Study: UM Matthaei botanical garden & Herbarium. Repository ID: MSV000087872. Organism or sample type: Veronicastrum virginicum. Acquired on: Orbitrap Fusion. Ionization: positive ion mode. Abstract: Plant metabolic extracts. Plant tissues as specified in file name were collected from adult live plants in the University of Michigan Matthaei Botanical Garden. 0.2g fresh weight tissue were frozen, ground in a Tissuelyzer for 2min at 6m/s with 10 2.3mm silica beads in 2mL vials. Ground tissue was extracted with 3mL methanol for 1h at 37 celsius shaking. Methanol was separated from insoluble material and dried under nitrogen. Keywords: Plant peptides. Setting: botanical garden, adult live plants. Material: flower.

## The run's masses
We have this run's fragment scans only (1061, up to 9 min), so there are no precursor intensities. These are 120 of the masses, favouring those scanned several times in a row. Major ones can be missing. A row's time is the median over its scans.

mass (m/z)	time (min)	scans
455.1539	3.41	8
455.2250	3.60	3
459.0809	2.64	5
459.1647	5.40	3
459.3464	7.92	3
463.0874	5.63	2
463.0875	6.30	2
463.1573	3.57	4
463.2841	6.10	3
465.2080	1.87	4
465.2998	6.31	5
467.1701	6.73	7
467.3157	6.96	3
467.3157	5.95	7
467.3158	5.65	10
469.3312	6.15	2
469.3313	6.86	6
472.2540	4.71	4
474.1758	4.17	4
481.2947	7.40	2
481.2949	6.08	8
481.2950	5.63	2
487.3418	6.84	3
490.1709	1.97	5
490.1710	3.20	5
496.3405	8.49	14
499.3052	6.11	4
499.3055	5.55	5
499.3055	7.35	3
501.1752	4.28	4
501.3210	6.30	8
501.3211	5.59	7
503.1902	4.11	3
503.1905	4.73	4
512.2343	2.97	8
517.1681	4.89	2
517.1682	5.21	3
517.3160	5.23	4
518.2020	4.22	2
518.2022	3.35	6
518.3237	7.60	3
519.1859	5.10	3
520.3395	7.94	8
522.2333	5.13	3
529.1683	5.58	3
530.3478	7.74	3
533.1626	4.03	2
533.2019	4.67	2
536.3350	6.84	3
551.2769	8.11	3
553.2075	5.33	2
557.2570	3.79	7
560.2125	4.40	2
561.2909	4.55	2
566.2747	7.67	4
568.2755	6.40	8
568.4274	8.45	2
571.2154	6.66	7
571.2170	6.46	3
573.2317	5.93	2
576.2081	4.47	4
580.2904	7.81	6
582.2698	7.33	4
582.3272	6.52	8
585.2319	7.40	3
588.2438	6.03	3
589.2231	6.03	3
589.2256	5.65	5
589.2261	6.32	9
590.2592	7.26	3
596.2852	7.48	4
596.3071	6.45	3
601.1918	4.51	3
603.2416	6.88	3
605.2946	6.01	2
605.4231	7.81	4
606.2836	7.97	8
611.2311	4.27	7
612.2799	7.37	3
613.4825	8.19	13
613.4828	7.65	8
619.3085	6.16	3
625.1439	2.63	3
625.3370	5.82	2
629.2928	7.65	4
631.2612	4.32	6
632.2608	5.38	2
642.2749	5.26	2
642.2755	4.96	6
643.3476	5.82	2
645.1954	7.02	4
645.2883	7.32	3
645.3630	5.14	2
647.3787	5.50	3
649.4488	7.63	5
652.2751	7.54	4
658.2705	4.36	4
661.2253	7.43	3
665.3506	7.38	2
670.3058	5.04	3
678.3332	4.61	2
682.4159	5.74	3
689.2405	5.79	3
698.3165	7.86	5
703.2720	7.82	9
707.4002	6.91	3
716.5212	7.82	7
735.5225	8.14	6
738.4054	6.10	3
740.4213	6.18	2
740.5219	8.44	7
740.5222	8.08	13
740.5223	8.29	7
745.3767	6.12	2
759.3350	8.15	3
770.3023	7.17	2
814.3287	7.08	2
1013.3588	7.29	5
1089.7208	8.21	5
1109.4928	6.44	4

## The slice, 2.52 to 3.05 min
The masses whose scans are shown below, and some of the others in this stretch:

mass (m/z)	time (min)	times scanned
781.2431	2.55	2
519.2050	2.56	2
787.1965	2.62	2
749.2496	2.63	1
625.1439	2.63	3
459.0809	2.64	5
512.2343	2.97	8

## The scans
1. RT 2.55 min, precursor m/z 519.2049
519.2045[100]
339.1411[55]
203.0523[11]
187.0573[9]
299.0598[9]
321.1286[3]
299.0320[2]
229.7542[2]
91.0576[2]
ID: Ion C21H36NaO13+, likely [M+Na]+ of C21H36O13; structure open. (p = 0.98).
Annotated peaks: 519.2045: C21H36NaO13+ precursor; 339.1411: C15H24NaO7+; 299.0598: C7H16NaO11+; 203.0523: C6H12NaO6+; 187.0573: C6H12NaO5+

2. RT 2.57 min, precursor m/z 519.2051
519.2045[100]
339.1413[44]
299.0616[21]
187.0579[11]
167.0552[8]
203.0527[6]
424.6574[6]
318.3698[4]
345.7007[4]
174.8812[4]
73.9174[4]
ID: Ion C21H36NaO13+, likely [M+Na]+ of C21H36O13; structure open. (p = 0.96).
Annotated peaks: 519.2045: C21H36NaO13+ precursor; 339.1413: C15H24NaO7+; 299.0616: C9H15O11+; 203.0527: C6H12NaO6+; 187.0579: C6H12NaO5+; 167.0552: C5H11O6+

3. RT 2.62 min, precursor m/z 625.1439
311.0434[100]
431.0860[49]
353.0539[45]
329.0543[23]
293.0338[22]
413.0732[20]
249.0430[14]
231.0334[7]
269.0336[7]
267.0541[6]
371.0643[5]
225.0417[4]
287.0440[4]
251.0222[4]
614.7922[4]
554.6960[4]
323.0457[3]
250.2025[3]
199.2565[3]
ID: Candidate ion formulas, none certain: C24H33O17S+, score 0.55. If right, neutral C24H32O17S, [M+H]+. Under C24H33O17S+: assigned ions: 431.0860 C14H23O13S+, 413.0732 C17H17O12+, 371.0643 C12H19O11S+, 353.0539 C12H17O10S+, 329.0543 C10H17O10S+, 311.0434 C10H15O9S+, 293.0338 C10H13O8S+, 287.0440 C8H15O9S+, 269.0336 C8H13O8S+, 267.0541 C9H15O7S+, 249.0430 C9H13O6S+, 231.0334 C9H11O5S+.

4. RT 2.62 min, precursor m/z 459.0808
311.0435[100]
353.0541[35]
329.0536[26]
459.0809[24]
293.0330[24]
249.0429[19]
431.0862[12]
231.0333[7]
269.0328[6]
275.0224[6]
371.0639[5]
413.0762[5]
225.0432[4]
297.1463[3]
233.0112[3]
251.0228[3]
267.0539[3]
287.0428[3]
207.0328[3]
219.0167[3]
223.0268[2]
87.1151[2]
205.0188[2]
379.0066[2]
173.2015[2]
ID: Reads as metal adduct ion. (p = 0.81)

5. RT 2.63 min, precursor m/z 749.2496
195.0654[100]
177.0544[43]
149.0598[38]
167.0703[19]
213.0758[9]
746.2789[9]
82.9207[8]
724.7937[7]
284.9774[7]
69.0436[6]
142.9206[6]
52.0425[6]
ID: Ion formula probably C32H45O20+. (p = 0.90).
Annotated peaks: 213.0758: C10H13O5+; 195.0654: C10H11O4+; 177.0544: C10H9O3+; 167.0703: C9H11O3+; 149.0598: C9H9O2+

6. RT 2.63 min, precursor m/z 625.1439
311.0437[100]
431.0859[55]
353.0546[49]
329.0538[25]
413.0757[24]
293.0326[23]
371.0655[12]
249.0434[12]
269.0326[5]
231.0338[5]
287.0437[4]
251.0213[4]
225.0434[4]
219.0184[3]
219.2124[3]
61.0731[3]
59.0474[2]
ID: Level 4: C24H33O17S+.
Annotated peaks: 431.0859: C14H23O13S+; 413.0757: C14H21O12S+; 371.0655: C12H19O11S+; 353.0546: C12H17O10S+; 329.0538: C10H17O10S+; 311.0437: C10H15O9S+; 293.0326: C10H13O8S+; 287.0437: C8H15O9S+; 269.0326: C8H13O8S+; 251.0213: C8H11O7S+; 249.0434: C9H13O6S+; 231.0338: C9H11O5S+

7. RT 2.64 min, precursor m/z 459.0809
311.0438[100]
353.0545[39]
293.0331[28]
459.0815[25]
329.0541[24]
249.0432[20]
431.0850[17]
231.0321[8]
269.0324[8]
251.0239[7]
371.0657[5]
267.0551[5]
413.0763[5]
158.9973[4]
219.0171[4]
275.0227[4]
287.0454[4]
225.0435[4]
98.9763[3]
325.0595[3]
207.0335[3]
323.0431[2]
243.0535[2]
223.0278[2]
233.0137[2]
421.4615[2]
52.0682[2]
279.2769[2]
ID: Reads as metal adduct ion. (p = 0.81)

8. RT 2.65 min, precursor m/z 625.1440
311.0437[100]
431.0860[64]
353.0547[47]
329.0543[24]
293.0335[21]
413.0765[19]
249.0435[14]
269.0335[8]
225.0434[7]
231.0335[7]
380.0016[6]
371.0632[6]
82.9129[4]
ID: Candidate ion formulas, none certain: C24H33O17S+, score 0.31.

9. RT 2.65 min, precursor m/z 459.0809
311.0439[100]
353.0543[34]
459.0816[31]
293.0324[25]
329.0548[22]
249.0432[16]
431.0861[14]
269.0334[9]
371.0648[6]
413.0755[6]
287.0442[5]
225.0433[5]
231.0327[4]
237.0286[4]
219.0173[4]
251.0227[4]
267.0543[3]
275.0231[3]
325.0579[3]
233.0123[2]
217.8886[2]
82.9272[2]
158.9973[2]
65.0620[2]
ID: Reads as metal adduct ion. (p = 0.81)

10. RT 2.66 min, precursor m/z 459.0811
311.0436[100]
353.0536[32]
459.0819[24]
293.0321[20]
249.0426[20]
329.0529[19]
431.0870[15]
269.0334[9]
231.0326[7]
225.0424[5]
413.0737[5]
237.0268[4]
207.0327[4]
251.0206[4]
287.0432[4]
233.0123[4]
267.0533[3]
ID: Reads as metal adduct ion. (p = 0.81)

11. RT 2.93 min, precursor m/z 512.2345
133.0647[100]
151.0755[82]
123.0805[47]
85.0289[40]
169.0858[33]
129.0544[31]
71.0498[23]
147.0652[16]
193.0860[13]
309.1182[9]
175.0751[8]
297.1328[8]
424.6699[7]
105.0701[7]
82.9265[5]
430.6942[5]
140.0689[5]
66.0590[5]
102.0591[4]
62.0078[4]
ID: Ion C21H38NO13+, likely [M+NH4]+ of C21H34O13; structure open. (p = 0.99). Class: Prenol lipids.
Annotated peaks: 309.1182: C12H21O9+; 193.0860: C11H13O3+; 175.0751: C11H11O2+; 169.0858: C9H13O3+; 151.0755: C9H11O2+; 147.0652: C6H11O4+; 133.0647: C9H9O+; 129.0544: C6H9O3+; 123.0805: C8H11O+; 105.0701: C8H9+; 85.0289: C4H5O2+; 71.0498: C4H7O+

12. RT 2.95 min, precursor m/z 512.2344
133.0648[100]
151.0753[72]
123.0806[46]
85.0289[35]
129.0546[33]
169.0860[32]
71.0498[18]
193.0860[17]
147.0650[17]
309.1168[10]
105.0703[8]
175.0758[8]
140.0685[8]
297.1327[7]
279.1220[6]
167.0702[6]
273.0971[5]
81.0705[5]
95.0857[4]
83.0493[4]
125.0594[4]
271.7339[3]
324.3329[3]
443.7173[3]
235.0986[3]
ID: Ion C21H38NO13+, likely [M+NH4]+ of C21H34O13; structure open. (p = 0.99). Class: Prenol lipids.
Annotated peaks: 279.1220: C15H19O5+; 273.0971: C12H17O7+; 193.0860: C11H13O3+; 175.0758: C11H11O2+; 169.0860: C9H13O3+; 167.0702: C9H11O3+; 151.0753: C9H11O2+; 147.0650: C6H11O4+; 133.0648: C9H9O+; 129.0546: C6H9O3+; 123.0806: C8H11O+; 105.0703: C8H9+; 95.0857: C7H11+; 85.0289: C4H5O2+; 81.0705: C6H9+; 71.0498: C4H7O+

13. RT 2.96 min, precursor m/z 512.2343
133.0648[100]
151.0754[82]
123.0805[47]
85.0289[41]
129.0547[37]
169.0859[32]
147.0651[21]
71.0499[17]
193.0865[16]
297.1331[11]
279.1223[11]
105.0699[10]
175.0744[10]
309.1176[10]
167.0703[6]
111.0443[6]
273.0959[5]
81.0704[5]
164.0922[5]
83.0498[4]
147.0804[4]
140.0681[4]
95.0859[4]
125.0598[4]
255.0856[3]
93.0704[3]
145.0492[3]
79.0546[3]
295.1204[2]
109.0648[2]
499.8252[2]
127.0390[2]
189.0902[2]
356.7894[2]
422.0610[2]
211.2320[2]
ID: Ion C21H38NO13+, likely [M+NH4]+ of C21H34O13; structure open. (p = 0.99). Class: Prenol lipids.
Annotated peaks: 309.1176: C12H21O9+; 279.1223: C15H19O5+; 193.0865: C11H13O3+; 169.0859: C9H13O3+; 167.0703: C9H11O3+; 164.0922: C6H14NO4+; 151.0754: C9H11O2+; 147.0651: C6H11O4+; 133.0648: C9H9O+; 129.0547: C6H9O3+; 123.0805: C8H11O+; 111.0443: C6H7O2+; 105.0699: C8H9+; 85.0289: C4H5O2+; 83.0498: C5H7O+; 81.0704: C6H9+; 71.0499: C4H7O+

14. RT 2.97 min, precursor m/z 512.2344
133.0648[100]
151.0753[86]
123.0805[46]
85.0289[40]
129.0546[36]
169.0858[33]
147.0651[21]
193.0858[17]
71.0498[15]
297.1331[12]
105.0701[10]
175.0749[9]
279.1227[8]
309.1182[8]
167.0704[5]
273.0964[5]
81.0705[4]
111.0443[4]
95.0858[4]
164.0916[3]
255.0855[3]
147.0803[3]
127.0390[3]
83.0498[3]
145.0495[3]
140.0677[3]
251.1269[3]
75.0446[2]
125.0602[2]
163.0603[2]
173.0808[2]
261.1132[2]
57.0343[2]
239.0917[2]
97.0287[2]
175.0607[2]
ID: Ion C21H38NO13+, likely [M+NH4]+ of C21H34O13; structure open. (p = 0.99). Class: Prenol lipids.
Annotated peaks: 309.1182: C12H21O9+; 279.1227: C15H19O5+; 273.0964: C12H17O7+; 193.0858: C11H13O3+; 175.0749: C11H11O2+; 169.0858: C9H13O3+; 167.0704: C9H11O3+; 151.0753: C9H11O2+; 147.0651: C6H11O4+; 133.0648: C9H9O+; 129.0546: C6H9O3+; 123.0805: C8H11O+; 111.0443: C6H7O2+; 105.0701: C8H9+; 85.0289: C4H5O2+; 81.0705: C6H9+; 71.0498: C4H7O+

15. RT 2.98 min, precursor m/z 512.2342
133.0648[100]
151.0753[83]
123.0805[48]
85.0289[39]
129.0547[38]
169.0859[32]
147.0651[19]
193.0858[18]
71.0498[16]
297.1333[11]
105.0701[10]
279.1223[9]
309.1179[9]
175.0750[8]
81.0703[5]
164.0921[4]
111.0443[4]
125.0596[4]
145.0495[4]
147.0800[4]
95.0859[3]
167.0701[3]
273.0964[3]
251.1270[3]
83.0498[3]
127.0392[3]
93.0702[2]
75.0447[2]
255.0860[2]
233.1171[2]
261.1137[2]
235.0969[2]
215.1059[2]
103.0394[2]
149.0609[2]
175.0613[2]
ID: Ion C21H38NO13+, likely [M+NH4]+ of C21H34O13; structure open. (p = 0.99). Class: Prenol lipids.
Annotated peaks: 309.1179: C12H21O9+; 279.1223: C15H19O5+; 193.0858: C11H13O3+; 175.0750: C11H11O2+; 169.0859: C9H13O3+; 164.0921: C6H14NO4+; 151.0753: C9H11O2+; 147.0651: C6H11O4+; 133.0648: C9H9O+; 129.0547: C6H9O3+; 123.0805: C8H11O+; 105.0701: C8H9+; 85.0289: C4H5O2+; 81.0703: C6H9+; 71.0498: C4H7O+

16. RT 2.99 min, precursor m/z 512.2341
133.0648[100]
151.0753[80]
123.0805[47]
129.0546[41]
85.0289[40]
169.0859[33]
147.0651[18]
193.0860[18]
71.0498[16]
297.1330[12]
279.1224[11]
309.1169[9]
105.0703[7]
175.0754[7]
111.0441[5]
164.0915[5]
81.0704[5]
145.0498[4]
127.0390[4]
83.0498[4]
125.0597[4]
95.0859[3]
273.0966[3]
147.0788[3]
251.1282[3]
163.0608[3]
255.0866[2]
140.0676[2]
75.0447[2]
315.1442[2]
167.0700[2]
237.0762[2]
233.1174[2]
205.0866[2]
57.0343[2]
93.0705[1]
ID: Ion C21H38NO13+, likely [M+NH4]+ of C21H34O13; structure open. (p = 0.99). Class: Prenol lipids.
Annotated peaks: 279.1224: C15H19O5+; 193.0860: C11H13O3+; 175.0754: C11H11O2+; 169.0859: C9H13O3+; 164.0915: C6H14NO4+; 151.0753: C9H11O2+; 147.0651: C6H11O4+; 145.0498: C6H9O4+; 133.0648: C9H9O+; 129.0546: C6H9O3+; 127.0390: C6H7O3+; 123.0805: C8H11O+; 111.0441: C6H7O2+; 105.0703: C8H9+; 85.0289: C4H5O2+; 81.0704: C6H9+; 71.0498: C4H7O+

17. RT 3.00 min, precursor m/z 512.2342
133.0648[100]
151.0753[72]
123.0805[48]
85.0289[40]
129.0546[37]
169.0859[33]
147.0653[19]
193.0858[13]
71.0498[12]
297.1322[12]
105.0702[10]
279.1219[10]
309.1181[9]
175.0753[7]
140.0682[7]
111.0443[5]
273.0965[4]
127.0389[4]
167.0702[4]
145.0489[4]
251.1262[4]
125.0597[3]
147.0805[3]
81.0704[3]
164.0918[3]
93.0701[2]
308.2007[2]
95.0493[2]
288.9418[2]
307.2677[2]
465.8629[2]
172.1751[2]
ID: Ion C21H38NO13+, likely [M+NH4]+ of C21H34O13; structure open. (p = 0.99). Class: Prenol lipids.
Annotated peaks: 309.1181: C12H21O9+; 279.1219: C15H19O5+; 273.0965: C12H17O7+; 193.0858: C11H13O3+; 175.0753: C11H11O2+; 169.0859: C9H13O3+; 167.0702: C9H11O3+; 151.0753: C9H11O2+; 147.0653: C6H11O4+; 133.0648: C9H9O+; 129.0546: C6H9O3+; 127.0389: C6H7O3+; 123.0805: C8H11O+; 111.0443: C6H7O2+; 105.0702: C8H9+; 85.0289: C4H5O2+; 71.0498: C4H7O+

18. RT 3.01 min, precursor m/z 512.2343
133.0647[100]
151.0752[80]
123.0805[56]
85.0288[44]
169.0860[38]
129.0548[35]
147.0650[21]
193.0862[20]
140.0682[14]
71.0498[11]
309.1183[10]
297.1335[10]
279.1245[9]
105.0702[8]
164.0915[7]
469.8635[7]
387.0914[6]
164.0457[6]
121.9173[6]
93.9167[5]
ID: Ion C21H38NO13+, likely [M+NH4]+ of C21H34O13; structure open. (p = 0.99). Class: Prenol lipids.
Annotated peaks: 309.1183: C12H21O9+; 279.1245: C15H19O5+; 193.0862: C11H13O3+; 169.0860: C9H13O3+; 164.0915: C6H14NO4+; 151.0752: C9H11O2+; 147.0650: C6H11O4+; 133.0647: C9H9O+; 129.0548: C6H9O3+; 123.0805: C8H11O+; 105.0702: C8H9+; 85.0288: C4H5O2+; 71.0498: C4H7O+

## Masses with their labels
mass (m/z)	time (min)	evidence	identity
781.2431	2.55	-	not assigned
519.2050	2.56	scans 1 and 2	probably C21H36O13 [M+Na]+
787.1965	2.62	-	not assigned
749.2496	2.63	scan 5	tentatively C32H45O20+
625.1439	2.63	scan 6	C24H33O17S+
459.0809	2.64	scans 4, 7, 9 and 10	probably a metal adduct ion
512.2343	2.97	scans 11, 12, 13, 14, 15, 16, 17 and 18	probably C21H34O13 [M+NH4]+